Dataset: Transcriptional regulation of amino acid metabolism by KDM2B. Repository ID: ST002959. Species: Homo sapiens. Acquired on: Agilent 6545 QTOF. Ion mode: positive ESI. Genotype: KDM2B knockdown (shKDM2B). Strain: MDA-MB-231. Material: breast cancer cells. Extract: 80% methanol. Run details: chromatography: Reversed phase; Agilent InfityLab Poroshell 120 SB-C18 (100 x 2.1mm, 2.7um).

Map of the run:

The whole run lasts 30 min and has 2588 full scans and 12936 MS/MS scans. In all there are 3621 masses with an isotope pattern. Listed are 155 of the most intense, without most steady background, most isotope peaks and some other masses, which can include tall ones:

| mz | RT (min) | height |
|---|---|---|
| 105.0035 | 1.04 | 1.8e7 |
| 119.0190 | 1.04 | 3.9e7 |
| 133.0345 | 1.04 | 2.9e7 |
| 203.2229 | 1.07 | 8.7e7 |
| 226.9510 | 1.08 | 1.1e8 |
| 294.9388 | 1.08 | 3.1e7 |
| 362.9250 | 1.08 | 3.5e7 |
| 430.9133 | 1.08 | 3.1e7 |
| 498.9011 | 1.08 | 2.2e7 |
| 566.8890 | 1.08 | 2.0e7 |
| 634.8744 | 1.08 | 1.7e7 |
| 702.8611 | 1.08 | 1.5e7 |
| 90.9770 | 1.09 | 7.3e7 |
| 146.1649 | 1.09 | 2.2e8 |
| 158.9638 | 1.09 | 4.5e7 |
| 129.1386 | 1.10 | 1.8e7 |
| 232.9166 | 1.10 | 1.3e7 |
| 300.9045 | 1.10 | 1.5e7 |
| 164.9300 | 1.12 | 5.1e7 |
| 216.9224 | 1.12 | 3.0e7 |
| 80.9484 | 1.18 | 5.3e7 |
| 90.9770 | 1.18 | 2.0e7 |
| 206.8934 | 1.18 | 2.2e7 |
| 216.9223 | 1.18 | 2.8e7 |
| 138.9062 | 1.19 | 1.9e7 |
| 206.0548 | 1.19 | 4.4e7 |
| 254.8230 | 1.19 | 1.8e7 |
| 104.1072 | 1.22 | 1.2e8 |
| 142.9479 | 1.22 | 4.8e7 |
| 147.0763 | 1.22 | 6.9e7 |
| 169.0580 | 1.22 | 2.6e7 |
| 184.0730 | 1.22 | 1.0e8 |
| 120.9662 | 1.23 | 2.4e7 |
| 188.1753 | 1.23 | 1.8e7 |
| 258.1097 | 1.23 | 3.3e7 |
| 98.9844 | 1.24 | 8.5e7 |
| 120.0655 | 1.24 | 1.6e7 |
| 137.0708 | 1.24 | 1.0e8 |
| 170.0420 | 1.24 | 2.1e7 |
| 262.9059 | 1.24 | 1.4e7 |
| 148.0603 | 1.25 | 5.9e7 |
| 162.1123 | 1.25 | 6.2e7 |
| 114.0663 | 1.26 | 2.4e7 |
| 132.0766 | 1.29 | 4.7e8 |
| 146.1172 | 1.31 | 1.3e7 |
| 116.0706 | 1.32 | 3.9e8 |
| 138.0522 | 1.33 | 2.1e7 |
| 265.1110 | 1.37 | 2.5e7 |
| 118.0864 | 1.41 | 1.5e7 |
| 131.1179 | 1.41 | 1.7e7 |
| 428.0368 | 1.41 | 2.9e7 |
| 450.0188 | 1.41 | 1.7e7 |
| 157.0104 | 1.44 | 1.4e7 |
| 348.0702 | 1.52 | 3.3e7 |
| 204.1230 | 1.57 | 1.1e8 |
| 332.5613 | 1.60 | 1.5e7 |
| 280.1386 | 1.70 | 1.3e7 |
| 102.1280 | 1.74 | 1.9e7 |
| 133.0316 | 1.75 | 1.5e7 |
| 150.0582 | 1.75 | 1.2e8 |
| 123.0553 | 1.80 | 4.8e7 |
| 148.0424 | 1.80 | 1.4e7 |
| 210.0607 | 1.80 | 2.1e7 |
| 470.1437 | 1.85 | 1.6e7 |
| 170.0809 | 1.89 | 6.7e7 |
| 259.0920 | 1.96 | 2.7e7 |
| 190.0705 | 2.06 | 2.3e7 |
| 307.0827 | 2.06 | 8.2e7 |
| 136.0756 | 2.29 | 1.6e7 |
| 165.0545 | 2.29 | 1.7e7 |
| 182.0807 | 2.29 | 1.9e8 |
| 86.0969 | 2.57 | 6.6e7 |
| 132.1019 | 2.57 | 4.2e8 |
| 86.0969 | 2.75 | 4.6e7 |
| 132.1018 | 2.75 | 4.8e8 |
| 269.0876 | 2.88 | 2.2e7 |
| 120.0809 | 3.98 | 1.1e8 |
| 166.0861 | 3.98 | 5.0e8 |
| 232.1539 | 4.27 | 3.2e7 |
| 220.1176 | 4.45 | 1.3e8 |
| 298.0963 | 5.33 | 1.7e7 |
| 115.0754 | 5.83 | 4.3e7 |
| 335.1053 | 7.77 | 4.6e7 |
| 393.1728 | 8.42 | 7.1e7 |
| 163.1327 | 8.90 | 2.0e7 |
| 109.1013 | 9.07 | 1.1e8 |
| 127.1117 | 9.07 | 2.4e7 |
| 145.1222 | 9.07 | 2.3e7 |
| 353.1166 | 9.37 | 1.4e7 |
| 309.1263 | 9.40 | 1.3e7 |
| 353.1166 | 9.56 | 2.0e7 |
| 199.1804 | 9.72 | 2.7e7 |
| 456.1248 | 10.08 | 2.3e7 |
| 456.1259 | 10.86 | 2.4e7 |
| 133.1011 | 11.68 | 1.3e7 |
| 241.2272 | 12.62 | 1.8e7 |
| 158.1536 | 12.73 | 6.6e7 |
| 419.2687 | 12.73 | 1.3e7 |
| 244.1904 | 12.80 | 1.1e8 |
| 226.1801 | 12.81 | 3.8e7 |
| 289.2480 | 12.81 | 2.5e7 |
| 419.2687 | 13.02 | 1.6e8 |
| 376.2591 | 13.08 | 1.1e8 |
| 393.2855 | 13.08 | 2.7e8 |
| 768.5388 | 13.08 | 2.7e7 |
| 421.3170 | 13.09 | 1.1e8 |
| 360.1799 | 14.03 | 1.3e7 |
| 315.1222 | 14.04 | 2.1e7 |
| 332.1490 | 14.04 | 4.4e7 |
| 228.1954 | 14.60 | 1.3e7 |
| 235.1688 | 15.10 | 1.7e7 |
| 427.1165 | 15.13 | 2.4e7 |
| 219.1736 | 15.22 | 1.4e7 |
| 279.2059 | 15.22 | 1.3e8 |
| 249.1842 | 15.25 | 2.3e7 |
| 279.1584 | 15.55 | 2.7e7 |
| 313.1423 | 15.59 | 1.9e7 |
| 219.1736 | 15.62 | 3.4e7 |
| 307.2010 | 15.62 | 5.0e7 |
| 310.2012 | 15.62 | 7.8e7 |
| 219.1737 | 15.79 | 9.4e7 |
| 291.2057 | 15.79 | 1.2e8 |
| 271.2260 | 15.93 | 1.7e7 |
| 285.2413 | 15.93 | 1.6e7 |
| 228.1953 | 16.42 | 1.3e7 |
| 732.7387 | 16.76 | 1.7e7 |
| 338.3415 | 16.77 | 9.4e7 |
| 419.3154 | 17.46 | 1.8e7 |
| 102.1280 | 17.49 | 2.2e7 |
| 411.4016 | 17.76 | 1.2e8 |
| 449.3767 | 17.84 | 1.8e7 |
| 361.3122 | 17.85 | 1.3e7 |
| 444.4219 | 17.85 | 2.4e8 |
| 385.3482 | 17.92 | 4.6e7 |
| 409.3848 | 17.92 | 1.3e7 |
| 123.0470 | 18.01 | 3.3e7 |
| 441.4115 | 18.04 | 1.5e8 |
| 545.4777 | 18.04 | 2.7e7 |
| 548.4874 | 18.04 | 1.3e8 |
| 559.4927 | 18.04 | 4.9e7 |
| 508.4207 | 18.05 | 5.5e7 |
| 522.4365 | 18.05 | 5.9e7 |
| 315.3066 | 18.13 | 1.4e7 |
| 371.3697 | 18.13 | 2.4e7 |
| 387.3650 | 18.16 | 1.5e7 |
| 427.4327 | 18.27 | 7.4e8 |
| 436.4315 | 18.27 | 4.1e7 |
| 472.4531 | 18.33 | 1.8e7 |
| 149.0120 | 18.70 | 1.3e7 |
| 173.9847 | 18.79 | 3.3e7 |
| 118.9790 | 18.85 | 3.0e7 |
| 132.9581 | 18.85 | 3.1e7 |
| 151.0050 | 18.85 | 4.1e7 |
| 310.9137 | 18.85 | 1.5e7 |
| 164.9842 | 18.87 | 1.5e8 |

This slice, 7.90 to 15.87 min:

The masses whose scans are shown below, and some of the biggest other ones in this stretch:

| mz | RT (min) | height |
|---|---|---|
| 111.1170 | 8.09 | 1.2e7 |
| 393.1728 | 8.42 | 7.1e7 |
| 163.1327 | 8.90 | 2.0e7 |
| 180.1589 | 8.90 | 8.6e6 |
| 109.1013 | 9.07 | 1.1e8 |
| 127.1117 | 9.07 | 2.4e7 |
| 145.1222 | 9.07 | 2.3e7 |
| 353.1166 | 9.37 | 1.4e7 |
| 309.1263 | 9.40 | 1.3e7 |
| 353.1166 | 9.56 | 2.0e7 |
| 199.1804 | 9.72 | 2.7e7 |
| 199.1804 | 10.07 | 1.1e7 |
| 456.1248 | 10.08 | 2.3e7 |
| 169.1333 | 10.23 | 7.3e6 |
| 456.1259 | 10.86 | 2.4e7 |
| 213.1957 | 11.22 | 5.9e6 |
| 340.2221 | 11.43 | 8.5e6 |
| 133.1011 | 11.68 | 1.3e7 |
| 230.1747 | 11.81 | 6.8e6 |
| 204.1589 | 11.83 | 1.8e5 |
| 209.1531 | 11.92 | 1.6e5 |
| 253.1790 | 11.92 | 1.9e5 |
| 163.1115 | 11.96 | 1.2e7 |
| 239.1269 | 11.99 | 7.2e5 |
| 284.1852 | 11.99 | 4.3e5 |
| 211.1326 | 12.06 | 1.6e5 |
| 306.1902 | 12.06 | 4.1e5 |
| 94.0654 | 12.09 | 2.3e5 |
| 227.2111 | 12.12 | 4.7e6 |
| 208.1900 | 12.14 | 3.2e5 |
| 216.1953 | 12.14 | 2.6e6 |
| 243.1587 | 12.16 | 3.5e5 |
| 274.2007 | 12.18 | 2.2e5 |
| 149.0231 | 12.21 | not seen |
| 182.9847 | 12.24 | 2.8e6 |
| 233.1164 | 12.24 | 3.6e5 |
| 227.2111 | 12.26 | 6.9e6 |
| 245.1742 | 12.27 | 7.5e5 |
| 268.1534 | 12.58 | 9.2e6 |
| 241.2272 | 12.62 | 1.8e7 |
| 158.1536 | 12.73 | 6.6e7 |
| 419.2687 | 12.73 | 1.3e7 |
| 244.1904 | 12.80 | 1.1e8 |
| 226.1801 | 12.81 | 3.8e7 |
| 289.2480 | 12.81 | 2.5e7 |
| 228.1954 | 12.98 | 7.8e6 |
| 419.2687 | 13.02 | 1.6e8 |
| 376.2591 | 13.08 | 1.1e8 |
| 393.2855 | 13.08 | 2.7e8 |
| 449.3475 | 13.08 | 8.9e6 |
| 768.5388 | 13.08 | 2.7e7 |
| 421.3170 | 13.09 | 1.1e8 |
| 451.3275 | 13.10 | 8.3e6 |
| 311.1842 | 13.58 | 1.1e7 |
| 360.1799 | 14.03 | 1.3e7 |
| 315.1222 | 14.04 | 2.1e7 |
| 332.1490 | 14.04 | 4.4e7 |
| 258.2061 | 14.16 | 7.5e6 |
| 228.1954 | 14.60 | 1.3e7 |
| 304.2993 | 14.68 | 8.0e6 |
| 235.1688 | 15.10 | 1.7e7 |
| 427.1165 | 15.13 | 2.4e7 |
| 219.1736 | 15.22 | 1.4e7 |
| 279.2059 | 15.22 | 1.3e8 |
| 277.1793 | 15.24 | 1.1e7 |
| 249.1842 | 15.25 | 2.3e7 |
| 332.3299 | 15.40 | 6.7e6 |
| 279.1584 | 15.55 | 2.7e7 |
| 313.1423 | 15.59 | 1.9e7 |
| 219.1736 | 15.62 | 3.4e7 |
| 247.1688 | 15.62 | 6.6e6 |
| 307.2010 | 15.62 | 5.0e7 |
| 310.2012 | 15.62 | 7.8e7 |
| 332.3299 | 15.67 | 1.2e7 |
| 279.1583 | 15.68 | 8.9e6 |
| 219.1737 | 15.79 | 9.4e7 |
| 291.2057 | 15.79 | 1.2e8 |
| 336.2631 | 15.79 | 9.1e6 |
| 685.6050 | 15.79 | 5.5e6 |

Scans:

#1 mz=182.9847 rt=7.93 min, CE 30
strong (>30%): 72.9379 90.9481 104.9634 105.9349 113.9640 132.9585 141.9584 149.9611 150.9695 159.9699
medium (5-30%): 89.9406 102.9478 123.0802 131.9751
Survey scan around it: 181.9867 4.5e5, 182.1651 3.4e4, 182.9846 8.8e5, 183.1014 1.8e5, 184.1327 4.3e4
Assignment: Likely inorganic or metal-containing ion. Estimated probability 0.80.

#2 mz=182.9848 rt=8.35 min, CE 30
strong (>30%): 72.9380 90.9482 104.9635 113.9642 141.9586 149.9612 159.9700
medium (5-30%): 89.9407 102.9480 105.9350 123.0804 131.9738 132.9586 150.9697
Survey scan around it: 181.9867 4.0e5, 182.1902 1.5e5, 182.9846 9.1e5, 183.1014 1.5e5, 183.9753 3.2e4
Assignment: Likely inorganic or metal-containing ion. Estimated probability 0.80.

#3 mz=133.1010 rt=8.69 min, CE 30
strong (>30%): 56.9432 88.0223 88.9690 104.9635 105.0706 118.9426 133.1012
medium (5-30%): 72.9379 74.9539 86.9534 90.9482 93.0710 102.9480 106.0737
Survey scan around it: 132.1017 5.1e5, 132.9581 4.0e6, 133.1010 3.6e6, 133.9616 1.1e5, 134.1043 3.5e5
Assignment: Composition C10H13+; not identified further. Some main peaks are unassigned, so the spectrum may be mixed. The spectrum may be mixed.

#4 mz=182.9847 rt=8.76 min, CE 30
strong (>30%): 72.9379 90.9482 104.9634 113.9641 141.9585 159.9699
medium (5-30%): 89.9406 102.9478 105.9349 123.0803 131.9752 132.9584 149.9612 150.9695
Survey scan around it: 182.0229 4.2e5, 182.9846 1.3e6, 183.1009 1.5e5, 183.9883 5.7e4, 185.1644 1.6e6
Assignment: Likely inorganic or metal-containing ion. Estimated probability 0.80.

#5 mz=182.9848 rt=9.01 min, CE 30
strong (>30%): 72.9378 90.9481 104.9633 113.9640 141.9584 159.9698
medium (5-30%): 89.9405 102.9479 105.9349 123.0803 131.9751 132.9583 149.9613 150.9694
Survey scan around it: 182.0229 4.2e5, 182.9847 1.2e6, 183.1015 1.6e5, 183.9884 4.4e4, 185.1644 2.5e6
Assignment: Likely inorganic or metal-containing ion. Estimated probability 0.80.

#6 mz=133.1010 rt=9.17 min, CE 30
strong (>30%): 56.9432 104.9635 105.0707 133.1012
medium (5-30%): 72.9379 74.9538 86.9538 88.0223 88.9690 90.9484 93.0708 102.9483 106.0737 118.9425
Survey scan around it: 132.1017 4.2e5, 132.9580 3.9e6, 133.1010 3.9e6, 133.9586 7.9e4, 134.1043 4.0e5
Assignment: Likely inorganic or metal-containing ion. Estimated probability 0.80. The spectrum may be mixed.

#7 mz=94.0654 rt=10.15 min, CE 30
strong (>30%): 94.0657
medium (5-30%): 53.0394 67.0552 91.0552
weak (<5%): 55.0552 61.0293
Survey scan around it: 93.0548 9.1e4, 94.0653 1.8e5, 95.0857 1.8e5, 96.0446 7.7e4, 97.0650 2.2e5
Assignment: Ion formula probably C6H8N+. Estimated probability 0.55.
Annotated peaks: 94.0657 C6H8N+ (precursor) | 67.0552 C5H7+ loss of HCN | 55.0552 C4H7+ loss of C2HN | 53.0394 C4H5+ loss of C2H3N

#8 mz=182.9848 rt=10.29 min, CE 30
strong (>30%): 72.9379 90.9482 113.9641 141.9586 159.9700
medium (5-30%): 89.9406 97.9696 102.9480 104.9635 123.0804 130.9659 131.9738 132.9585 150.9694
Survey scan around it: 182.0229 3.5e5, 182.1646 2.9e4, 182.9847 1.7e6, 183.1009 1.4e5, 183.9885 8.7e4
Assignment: Likely inorganic or metal-containing ion. Estimated probability 0.80.

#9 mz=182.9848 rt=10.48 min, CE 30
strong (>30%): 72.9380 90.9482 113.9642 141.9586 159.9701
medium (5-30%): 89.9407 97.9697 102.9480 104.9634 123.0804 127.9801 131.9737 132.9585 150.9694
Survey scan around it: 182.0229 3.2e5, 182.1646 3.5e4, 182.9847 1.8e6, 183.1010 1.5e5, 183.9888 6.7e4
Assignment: Likely inorganic or metal-containing ion. Estimated probability 0.80.

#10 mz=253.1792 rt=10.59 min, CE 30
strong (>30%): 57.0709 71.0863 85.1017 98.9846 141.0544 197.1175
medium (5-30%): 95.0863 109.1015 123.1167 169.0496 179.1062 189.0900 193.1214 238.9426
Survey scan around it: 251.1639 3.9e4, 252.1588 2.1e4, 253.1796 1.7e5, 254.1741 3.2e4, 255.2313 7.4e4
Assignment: C15H25O3+; most likely C15H24O3 as [M+H]+. No structure assigned. Estimated probability 0.77.
Annotated peaks: 197.1175 C11H17O3+ loss of C4H8 | 141.0544 C7H9O3+ | 123.1167 C9H15+ | 109.1015 C8H13+ | 95.0863 C7H11+ | 85.1017 C6H13+ | 71.0863 C5H11+ | 57.0709 C4H9+

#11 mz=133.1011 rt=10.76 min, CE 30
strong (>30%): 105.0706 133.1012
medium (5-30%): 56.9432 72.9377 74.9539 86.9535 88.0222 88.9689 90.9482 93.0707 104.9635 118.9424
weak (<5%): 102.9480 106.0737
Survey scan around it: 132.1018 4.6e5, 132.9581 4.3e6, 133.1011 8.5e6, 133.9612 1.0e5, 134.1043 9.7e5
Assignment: Composition C10H13+; not identified further. Estimated probability 0.99.
Annotated peaks: 133.1012 C10H13+ (precursor) | 105.0706 C8H9+ loss of C2H4 | 93.0707 C7H9+ loss of C3H4

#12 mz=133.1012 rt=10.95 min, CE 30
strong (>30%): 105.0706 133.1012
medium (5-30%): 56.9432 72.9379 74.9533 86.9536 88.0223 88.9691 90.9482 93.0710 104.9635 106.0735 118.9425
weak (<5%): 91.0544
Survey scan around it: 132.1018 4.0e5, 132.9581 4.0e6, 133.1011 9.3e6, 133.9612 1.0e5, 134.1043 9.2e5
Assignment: Composition C10H13+; not identified further. Estimated probability 0.99.
Annotated peaks: 133.1012 C10H13+ (precursor) | 105.0706 C8H9+ loss of C2H4 | 93.0710 C7H9+ loss of C3H4

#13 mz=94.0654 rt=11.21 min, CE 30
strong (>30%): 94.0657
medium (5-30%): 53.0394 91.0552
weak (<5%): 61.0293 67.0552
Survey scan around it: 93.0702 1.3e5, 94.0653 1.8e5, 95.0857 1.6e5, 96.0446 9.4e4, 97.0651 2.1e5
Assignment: Ion formula probably C6H8N+.

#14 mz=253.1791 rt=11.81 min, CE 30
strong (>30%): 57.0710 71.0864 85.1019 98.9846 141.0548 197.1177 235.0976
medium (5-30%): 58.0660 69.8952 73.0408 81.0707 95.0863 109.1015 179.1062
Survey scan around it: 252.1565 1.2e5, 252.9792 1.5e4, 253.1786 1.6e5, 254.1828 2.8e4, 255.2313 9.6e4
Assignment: C15H25O3+; most likely C15H24O3 as [M+H]+. No structure assigned. Estimated probability 0.76.
Annotated peaks: 197.1177 C11H17O3+ loss of C4H8 | 141.0548 C7H9O3+ | 109.1015 C8H13+ | 95.0863 C7H11+ | 85.1019 C6H13+ | 81.0707 C6H9+ | 71.0864 C5H11+ | 57.0710 C4H9+

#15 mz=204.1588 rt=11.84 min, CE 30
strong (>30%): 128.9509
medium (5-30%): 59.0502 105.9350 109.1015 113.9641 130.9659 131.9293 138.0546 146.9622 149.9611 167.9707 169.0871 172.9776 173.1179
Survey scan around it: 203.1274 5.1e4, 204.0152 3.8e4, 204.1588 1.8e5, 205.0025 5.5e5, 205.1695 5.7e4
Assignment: Ion formula probably C10H22NO3+. Some main peaks are unassigned, so the spectrum may be mixed.

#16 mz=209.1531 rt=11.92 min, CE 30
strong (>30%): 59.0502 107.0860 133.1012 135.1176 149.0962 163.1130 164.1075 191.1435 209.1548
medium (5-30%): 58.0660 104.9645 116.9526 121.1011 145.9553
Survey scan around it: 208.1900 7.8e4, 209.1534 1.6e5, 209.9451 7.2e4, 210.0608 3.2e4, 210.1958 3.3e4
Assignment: Composition C13H21O2+; not identified further. Estimated probability 0.98.
Annotated peaks: 209.1548 C13H21O2+ (precursor) | 191.1435 C13H19O+ loss of H2O | 163.1130 C11H15O+ loss of C2H6O | 149.0962 C10H13O+ loss of C3H8O | 135.1176 C10H15+ loss of C3H6O2 | 133.1012 C10H13+ loss of C3H8O2 | 121.1011 C9H13+ loss of C4H8O2 | 107.0860 C8H11+ | 59.0502 C3H7O+
Structure candidates for C13H20O2 [M+H]+, most likely first: Carvyl propionate, C=C(C)C1CC=C(C)C(OC(=O)CC)C1: 13% | none of these: 87%

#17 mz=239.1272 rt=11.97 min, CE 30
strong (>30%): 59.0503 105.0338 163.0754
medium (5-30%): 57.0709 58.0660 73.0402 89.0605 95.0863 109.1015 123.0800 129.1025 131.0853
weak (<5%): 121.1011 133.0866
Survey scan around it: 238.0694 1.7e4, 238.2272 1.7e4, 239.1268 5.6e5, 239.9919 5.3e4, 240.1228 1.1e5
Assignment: C13H19O4+; most likely C13H18O4 as [M+H]+. No structure assigned. Estimated probability 0.95.
Annotated peaks: 163.0754 C10H11O2+ loss of C3H8O2 | 133.0866 C6H13O3+ | 131.0853 C10H11+ | 123.0800 C8H11O+ | 121.1011 C9H13+ | 109.1015 C8H13+ | 105.0338 C7H5O+ | 95.0863 C7H11+ | 89.0605 C4H9O2+ | 59.0503 C3H7O+ | 57.0709 C4H9+
Structure candidates for C13H18O4 [M+H]+, most likely first: 2-[2-(2-methoxyethoxy)ethoxy]-1-phenylethanone, COCCOCCOCC(=O)c1ccccc1: 14% | 1-(2-hydroxypropoxy)propan-2-yl benzoate, CC(O)COCC(C)OC(=O)c1ccccc1: 9% | none of these: 77%

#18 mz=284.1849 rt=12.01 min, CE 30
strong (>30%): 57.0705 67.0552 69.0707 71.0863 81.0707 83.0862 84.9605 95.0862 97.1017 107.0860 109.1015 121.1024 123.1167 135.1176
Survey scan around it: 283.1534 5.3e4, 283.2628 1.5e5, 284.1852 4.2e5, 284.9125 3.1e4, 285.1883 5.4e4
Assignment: Composition C15H26NO4+; not identified further. Estimated probability 1.00.
Annotated peaks: 135.1176 C10H15+ | 123.1167 C9H15+ | 121.1024 C9H13+ | 109.1015 C8H13+ | 107.0860 C8H11+ | 97.1017 C7H13+ | 95.0862 C7H11+ | 83.0862 C6H11+ | 81.0707 C6H9+ | 71.0863 C5H11+ | 69.0707 C5H9+ | 67.0552 C5H7+ | 57.0705 C4H9+

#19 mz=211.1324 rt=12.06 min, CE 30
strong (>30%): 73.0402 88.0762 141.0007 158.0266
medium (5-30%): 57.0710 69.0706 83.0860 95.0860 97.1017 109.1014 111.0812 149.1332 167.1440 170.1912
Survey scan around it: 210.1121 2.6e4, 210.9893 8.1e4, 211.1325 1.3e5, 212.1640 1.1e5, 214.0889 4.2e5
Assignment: Ion formula probably C12H19O3+. Some main peaks are unassigned, so the spectrum may be mixed.

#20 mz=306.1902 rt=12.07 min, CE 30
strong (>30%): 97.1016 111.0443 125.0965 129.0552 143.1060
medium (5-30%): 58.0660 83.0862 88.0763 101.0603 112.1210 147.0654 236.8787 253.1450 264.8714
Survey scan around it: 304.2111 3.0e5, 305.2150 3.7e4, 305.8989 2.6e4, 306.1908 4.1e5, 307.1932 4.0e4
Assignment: C14H28NO6+; most likely C14H24O6 as [M+NH4]+. No structure assigned. Estimated probability 0.98.
Annotated peaks: 253.1450 C14H21O4+ loss of 2 H2O + NH3 | 147.0654 C6H11O4+ | 129.0552 C6H9O3+ | 125.0965 C8H13O+ | 111.0443 C6H7O2+ | 101.0603 C5H9O2+ | 97.1016 C7H13+ | 83.0862 C6H11+
Structure candidates for C14H24O6 [M+NH4]+, most likely first: 2-butyl-2-ethyl-3,3-dihydroxy-1,4-dioxecane-5,10-dione, CCCCC1(CC)OC(=O)CCCCC(=O)OC1(O)O: 8% | Mono(2-ethyl-5-carboxypentyl) adipate, CCC(CCCC(=O)O)COC(=O)CCCCC(=O)O: 7% | 2-hydroxy-2-(5-hydroxyheptyl)-1,3-dioxonane-4,9-dione, CCC(O)CCCCC1(O)OC(=O)CCCCC(=O)O1: 5% | 2-hydroxy-2-(7-hydroxyheptan-3-yl)-1,3-dioxonane-4,9-dione, CCC(CCCCO)C1(O)OC(=O)CCCCC(=O)O1: 5% | O=C(O)CCCCCCCOC(=O)CCCCC(=O)O (in silico): 4% | none of these: 71%

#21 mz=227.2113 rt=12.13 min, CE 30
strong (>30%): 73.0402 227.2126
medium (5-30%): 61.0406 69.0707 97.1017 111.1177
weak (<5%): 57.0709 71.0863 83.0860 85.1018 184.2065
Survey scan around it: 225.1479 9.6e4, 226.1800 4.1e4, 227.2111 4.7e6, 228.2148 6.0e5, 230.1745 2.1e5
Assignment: C13H27N2O+; most likely C13H26N2O as [M+H]+. No structure assigned. Estimated probability 0.70.
Annotated peaks: 227.2126 C13H27N2O+ (precursor) | 111.1177 C8H15+ | 97.1017 C7H13+ | 73.0402 C2H5N2O+ | 69.0707 C5H9+

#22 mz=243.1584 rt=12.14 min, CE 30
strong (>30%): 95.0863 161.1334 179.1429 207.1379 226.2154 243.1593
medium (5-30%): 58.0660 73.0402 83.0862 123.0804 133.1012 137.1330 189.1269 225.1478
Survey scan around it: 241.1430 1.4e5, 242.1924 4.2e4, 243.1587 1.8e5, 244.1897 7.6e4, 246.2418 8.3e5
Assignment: Composition C13H23O4+; not identified further. Estimated probability 1.00. Class: Fatty Acyls.
Annotated peaks: 243.1593 C13H23O4+ (precursor) | 207.1379 C13H19O2+ loss of 2 H2O | 179.1429 C12H19O+ loss of CH2O2 + H2O | 161.1334 C12H17+ | 137.1330 C10H17+ | 133.1012 C10H13+ | 123.0804 C8H11O+ | 95.0863 C7H11+ | 83.0862 C6H11+

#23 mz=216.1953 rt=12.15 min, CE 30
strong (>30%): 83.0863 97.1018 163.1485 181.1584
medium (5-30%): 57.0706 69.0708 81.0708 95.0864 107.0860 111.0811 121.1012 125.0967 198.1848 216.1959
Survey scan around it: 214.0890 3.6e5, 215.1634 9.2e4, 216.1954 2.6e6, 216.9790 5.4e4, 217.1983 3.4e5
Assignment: Composition C12H26NO2+; not identified further. Estimated probability 1.00.
Annotated peaks: 216.1959 C12H26NO2+ (precursor) | 181.1584 C12H21O+ loss of H2O + NH3 | 163.1485 C12H19+ loss of 2 H2O + NH3 | 121.1012 C9H13+ | 111.0811 C7H11O+ | 107.0860 C8H11+ | 97.1018 C7H13+ | 95.0864 C7H11+ | 83.0863 C6H11+ | 81.0708 C6H9+ | 69.0708 C5H9+ | 57.0706 C4H9+

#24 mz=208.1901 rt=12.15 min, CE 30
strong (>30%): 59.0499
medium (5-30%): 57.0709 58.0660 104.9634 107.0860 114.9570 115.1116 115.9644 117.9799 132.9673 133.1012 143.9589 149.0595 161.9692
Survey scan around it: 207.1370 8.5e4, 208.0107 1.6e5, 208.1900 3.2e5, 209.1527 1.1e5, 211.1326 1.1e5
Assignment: C10H26NO3+; most likely C10H22O3 as [M+NH4]+. No structure assigned.

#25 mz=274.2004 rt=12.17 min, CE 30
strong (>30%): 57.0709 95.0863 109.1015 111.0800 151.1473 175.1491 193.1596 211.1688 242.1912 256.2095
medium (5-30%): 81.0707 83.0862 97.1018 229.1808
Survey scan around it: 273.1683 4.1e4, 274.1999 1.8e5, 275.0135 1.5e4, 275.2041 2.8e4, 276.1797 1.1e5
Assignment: Composition C14H28NO4+; not identified further. Estimated probability 1.00.
Annotated peaks: 229.1808 C13H25O3+ loss of CH3NO | 193.1596 C13H21O+ | 175.1491 C13H19+ | 111.0800 C7H11O+ | 109.1015 C8H13+ | 97.1018 C7H13+ | 95.0863 C7H11+ | 83.0862 C6H11+ | 81.0707 C6H9+ | 57.0709 C4H9+

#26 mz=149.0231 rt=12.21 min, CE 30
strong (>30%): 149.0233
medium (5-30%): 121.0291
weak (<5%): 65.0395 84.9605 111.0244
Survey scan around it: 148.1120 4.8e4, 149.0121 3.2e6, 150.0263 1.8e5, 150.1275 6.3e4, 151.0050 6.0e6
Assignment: Composition C8H5O3+; not identified further. Estimated probability 0.99.
Annotated peaks: 149.0233 C8H5O3+ (precursor) | 121.0291 C7H5O2+ loss of CO | 65.0395 C5H5+ loss of C3O3

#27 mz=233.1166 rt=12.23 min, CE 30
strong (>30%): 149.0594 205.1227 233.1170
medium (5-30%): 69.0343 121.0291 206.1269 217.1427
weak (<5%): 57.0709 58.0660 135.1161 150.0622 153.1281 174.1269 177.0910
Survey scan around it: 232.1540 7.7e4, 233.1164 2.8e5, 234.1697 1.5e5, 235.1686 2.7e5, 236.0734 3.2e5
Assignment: Composition C14H17O3+; not identified further. Estimated probability 1.00.
Annotated peaks: 233.1170 C14H17O3+ (precursor) | 205.1227 C13H17O2+ loss of CO | 149.0594 C9H9O2+ loss of C5H8O | 121.0291 C7H5O2+ | 69.0343 C4H5O+

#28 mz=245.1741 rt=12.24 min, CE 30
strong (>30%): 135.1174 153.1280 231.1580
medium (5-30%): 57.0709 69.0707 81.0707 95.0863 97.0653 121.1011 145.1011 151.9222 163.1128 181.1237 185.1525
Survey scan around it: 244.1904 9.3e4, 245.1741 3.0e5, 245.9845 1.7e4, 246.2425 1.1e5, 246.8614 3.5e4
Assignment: C13H25O4+; most likely C13H24O4 as [M+H]+. No structure assigned. Estimated probability 0.98.
Annotated peaks: 181.1237 C11H17O2+ | 163.1128 C11H15O+ | 153.1280 C10H17O+ loss of C3H8O3 | 145.1011 C11H13+ | 135.1174 C10H15+ | 121.1011 C9H13+ | 97.0653 C6H9O+ | 95.0863 C7H11+ | 81.0707 C6H9+ | 69.0707 C5H9+ | 57.0709 C4H9+
Structure candidates for C13H24O4 [M+H]+, most likely first: Dimethyl undecanedioate, COC(=O)CCCCCCCCCC(=O)OC: 14% | 12-methoxy-12-oxododecanoic acid, COC(=O)CCCCCCCCCCC(=O)O: 4% | none of these: 82%

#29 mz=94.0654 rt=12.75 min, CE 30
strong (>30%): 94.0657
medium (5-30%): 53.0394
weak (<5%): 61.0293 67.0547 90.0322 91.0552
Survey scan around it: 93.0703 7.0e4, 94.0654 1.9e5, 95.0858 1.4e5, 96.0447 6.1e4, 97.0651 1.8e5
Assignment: Ion formula probably C6H8N+. Estimated probability 0.54.
Annotated peaks: 94.0657 C6H8N+ (precursor) | 67.0547 C5H7+ loss of HCN | 53.0394 C4H5+ loss of C2H3N

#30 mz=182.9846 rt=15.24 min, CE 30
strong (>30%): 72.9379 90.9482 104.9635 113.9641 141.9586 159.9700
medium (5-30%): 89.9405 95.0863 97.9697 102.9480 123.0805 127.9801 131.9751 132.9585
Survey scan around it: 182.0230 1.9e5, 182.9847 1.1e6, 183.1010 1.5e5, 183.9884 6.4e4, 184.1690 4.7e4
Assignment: Likely inorganic or metal-containing ion. Estimated probability 0.80.

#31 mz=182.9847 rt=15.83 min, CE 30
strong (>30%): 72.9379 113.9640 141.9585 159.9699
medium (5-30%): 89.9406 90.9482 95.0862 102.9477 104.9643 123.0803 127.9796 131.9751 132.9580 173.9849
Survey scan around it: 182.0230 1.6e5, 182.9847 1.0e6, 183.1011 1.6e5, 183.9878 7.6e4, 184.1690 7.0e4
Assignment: Likely inorganic or metal-containing ion. Estimated probability 0.80.

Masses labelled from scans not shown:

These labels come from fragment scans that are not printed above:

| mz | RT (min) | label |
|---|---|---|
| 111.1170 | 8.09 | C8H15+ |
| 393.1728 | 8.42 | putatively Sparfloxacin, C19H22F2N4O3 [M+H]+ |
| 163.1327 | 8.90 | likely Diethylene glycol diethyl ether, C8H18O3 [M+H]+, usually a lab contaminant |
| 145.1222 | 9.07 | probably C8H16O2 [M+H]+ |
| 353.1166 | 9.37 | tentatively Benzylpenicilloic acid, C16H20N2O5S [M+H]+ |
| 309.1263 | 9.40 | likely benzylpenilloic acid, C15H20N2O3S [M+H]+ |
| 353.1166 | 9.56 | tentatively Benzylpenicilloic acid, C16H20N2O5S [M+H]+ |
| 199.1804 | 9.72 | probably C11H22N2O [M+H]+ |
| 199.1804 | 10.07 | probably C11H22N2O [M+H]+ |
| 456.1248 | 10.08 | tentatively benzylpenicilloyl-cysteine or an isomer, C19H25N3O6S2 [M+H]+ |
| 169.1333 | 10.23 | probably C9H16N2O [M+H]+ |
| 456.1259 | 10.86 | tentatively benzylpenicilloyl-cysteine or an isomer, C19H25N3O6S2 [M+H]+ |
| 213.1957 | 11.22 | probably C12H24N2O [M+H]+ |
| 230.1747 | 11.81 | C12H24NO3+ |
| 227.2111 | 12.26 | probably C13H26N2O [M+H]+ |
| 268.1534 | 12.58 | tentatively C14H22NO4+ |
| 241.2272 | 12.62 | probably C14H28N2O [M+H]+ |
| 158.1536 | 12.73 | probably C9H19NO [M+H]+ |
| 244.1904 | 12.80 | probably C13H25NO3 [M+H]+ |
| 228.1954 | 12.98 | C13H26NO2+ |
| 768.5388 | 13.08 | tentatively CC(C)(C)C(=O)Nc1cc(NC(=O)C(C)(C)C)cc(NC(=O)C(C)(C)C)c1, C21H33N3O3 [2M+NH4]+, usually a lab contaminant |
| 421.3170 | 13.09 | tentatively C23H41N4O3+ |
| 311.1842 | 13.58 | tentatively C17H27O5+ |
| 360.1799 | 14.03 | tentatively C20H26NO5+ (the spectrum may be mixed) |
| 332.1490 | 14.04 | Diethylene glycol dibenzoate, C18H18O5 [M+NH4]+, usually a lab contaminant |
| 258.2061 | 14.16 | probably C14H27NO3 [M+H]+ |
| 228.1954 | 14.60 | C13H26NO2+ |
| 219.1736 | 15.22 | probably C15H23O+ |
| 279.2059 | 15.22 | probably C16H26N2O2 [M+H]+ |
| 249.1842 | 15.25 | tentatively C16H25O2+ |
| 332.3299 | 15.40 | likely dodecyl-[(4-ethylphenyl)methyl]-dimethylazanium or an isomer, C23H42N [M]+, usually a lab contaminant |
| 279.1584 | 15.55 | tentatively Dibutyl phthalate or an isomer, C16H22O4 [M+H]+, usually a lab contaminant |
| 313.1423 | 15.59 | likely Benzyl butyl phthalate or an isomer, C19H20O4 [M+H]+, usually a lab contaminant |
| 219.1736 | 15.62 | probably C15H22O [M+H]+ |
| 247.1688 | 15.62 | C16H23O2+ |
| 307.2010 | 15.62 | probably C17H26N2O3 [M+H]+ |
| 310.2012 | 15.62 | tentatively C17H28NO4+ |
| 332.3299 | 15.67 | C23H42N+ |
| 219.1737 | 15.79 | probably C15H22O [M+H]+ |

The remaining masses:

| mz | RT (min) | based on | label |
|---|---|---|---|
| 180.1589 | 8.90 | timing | probably [M+NH4]+ of the molecule that gives 163.1327 (likely Diethylene glycol diethyl ether), usually a lab contaminant |
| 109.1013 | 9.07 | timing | probably [M+H-2H2O]+ of the molecule that gives 145.1222 (C8H16O2) |
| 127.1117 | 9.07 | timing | probably [M+H-H2O]+ of the molecule that gives 145.1222 (C8H16O2) |
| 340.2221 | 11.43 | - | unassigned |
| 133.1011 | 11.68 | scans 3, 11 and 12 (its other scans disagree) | probably C10H13+ (the spectrum may be mixed) |
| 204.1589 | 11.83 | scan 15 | tentatively C10H22NO3+ (the spectrum may be mixed) |
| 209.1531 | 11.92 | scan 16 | C13H21O2+ |
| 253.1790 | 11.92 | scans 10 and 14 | probably C15H24O3 [M+H]+ |
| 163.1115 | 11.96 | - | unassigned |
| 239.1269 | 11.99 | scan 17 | probably C13H18O4 [M+H]+ |
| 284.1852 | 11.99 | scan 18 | C15H26NO4+ |
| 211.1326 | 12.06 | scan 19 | tentatively C12H19O3+ (the spectrum may be mixed) |
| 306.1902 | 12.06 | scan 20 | probably C14H24O6 [M+NH4]+ |
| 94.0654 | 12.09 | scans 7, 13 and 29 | tentatively C6H8N+ |
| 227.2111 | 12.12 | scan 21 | probably C13H26N2O [M+H]+ |
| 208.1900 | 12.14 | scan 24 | probably C10H22O3 [M+NH4]+ |
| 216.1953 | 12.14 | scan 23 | C12H26NO2+ |
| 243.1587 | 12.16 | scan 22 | C13H23O4+ |
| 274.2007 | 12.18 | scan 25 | C14H28NO4+ |
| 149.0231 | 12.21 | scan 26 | C8H5O3+ (not in the survey scan, so doubtful) |
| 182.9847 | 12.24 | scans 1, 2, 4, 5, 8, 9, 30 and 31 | probably an inorganic or metal-containing ion |
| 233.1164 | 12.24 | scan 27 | C14H17O3+ |
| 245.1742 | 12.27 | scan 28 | probably C13H24O4 [M+H]+ |
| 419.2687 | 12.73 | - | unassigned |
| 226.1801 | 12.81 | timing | probably [M+H-H2O]+ of the molecule that gives 244.1904 (C13H25NO3) |
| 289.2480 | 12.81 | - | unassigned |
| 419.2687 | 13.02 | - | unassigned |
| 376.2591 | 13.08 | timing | probably [M+H]+ of the molecule that gives 768.5388 (C21H33N3O3), usually a lab contaminant |
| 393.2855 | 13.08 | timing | probably [M+NH4]+ of the molecule that gives 768.5388 (C21H33N3O3), usually a lab contaminant |
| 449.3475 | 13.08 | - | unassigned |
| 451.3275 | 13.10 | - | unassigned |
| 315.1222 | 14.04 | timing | probably [M+H]+ of the molecule that gives 332.1490 (Diethylene glycol dibenzoate), usually a lab contaminant |
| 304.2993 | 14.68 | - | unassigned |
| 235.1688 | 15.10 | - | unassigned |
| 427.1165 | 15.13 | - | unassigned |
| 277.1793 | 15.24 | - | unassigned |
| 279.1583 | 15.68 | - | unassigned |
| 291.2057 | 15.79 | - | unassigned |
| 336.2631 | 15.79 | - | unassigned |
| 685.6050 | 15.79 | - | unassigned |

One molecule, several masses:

- At 8.90 min, 2 masses probably come from one molecule, likely Diethylene glycol diethyl ether (C8H18O3), usually a lab contaminant: 163.1327 [M+H]+ and 180.1589 [M+NH4]+.
- At 9.07 min, 3 masses probably come from one molecule, C8H16O2: 145.1222 [M+H]+, 127.1117 [M+H-H2O]+ and 109.1013 [M+H-2H2O]+.
- At 12.80 min, 2 masses probably come from one molecule, C13H25NO3: 244.1904 [M+H]+ and 226.1801 [M+H-H2O]+.
- At 13.08 min, 3 masses probably come from one molecule, tentatively CC(C)(C)C(=O)Nc1cc(NC(=O)C(C)(C)C)cc(NC(=O)C(C)(C)C)c1 (C21H33N3O3), usually a lab contaminant: 768.5388 [2M+NH4]+, 376.2591 [M+H]+ and 393.2855 [M+NH4]+.
- At 14.04 min, 2 masses probably come from one molecule, Diethylene glycol dibenzoate (C18H18O5), usually a lab contaminant: 332.1490 [M+NH4]+ and 315.1222 [M+H]+.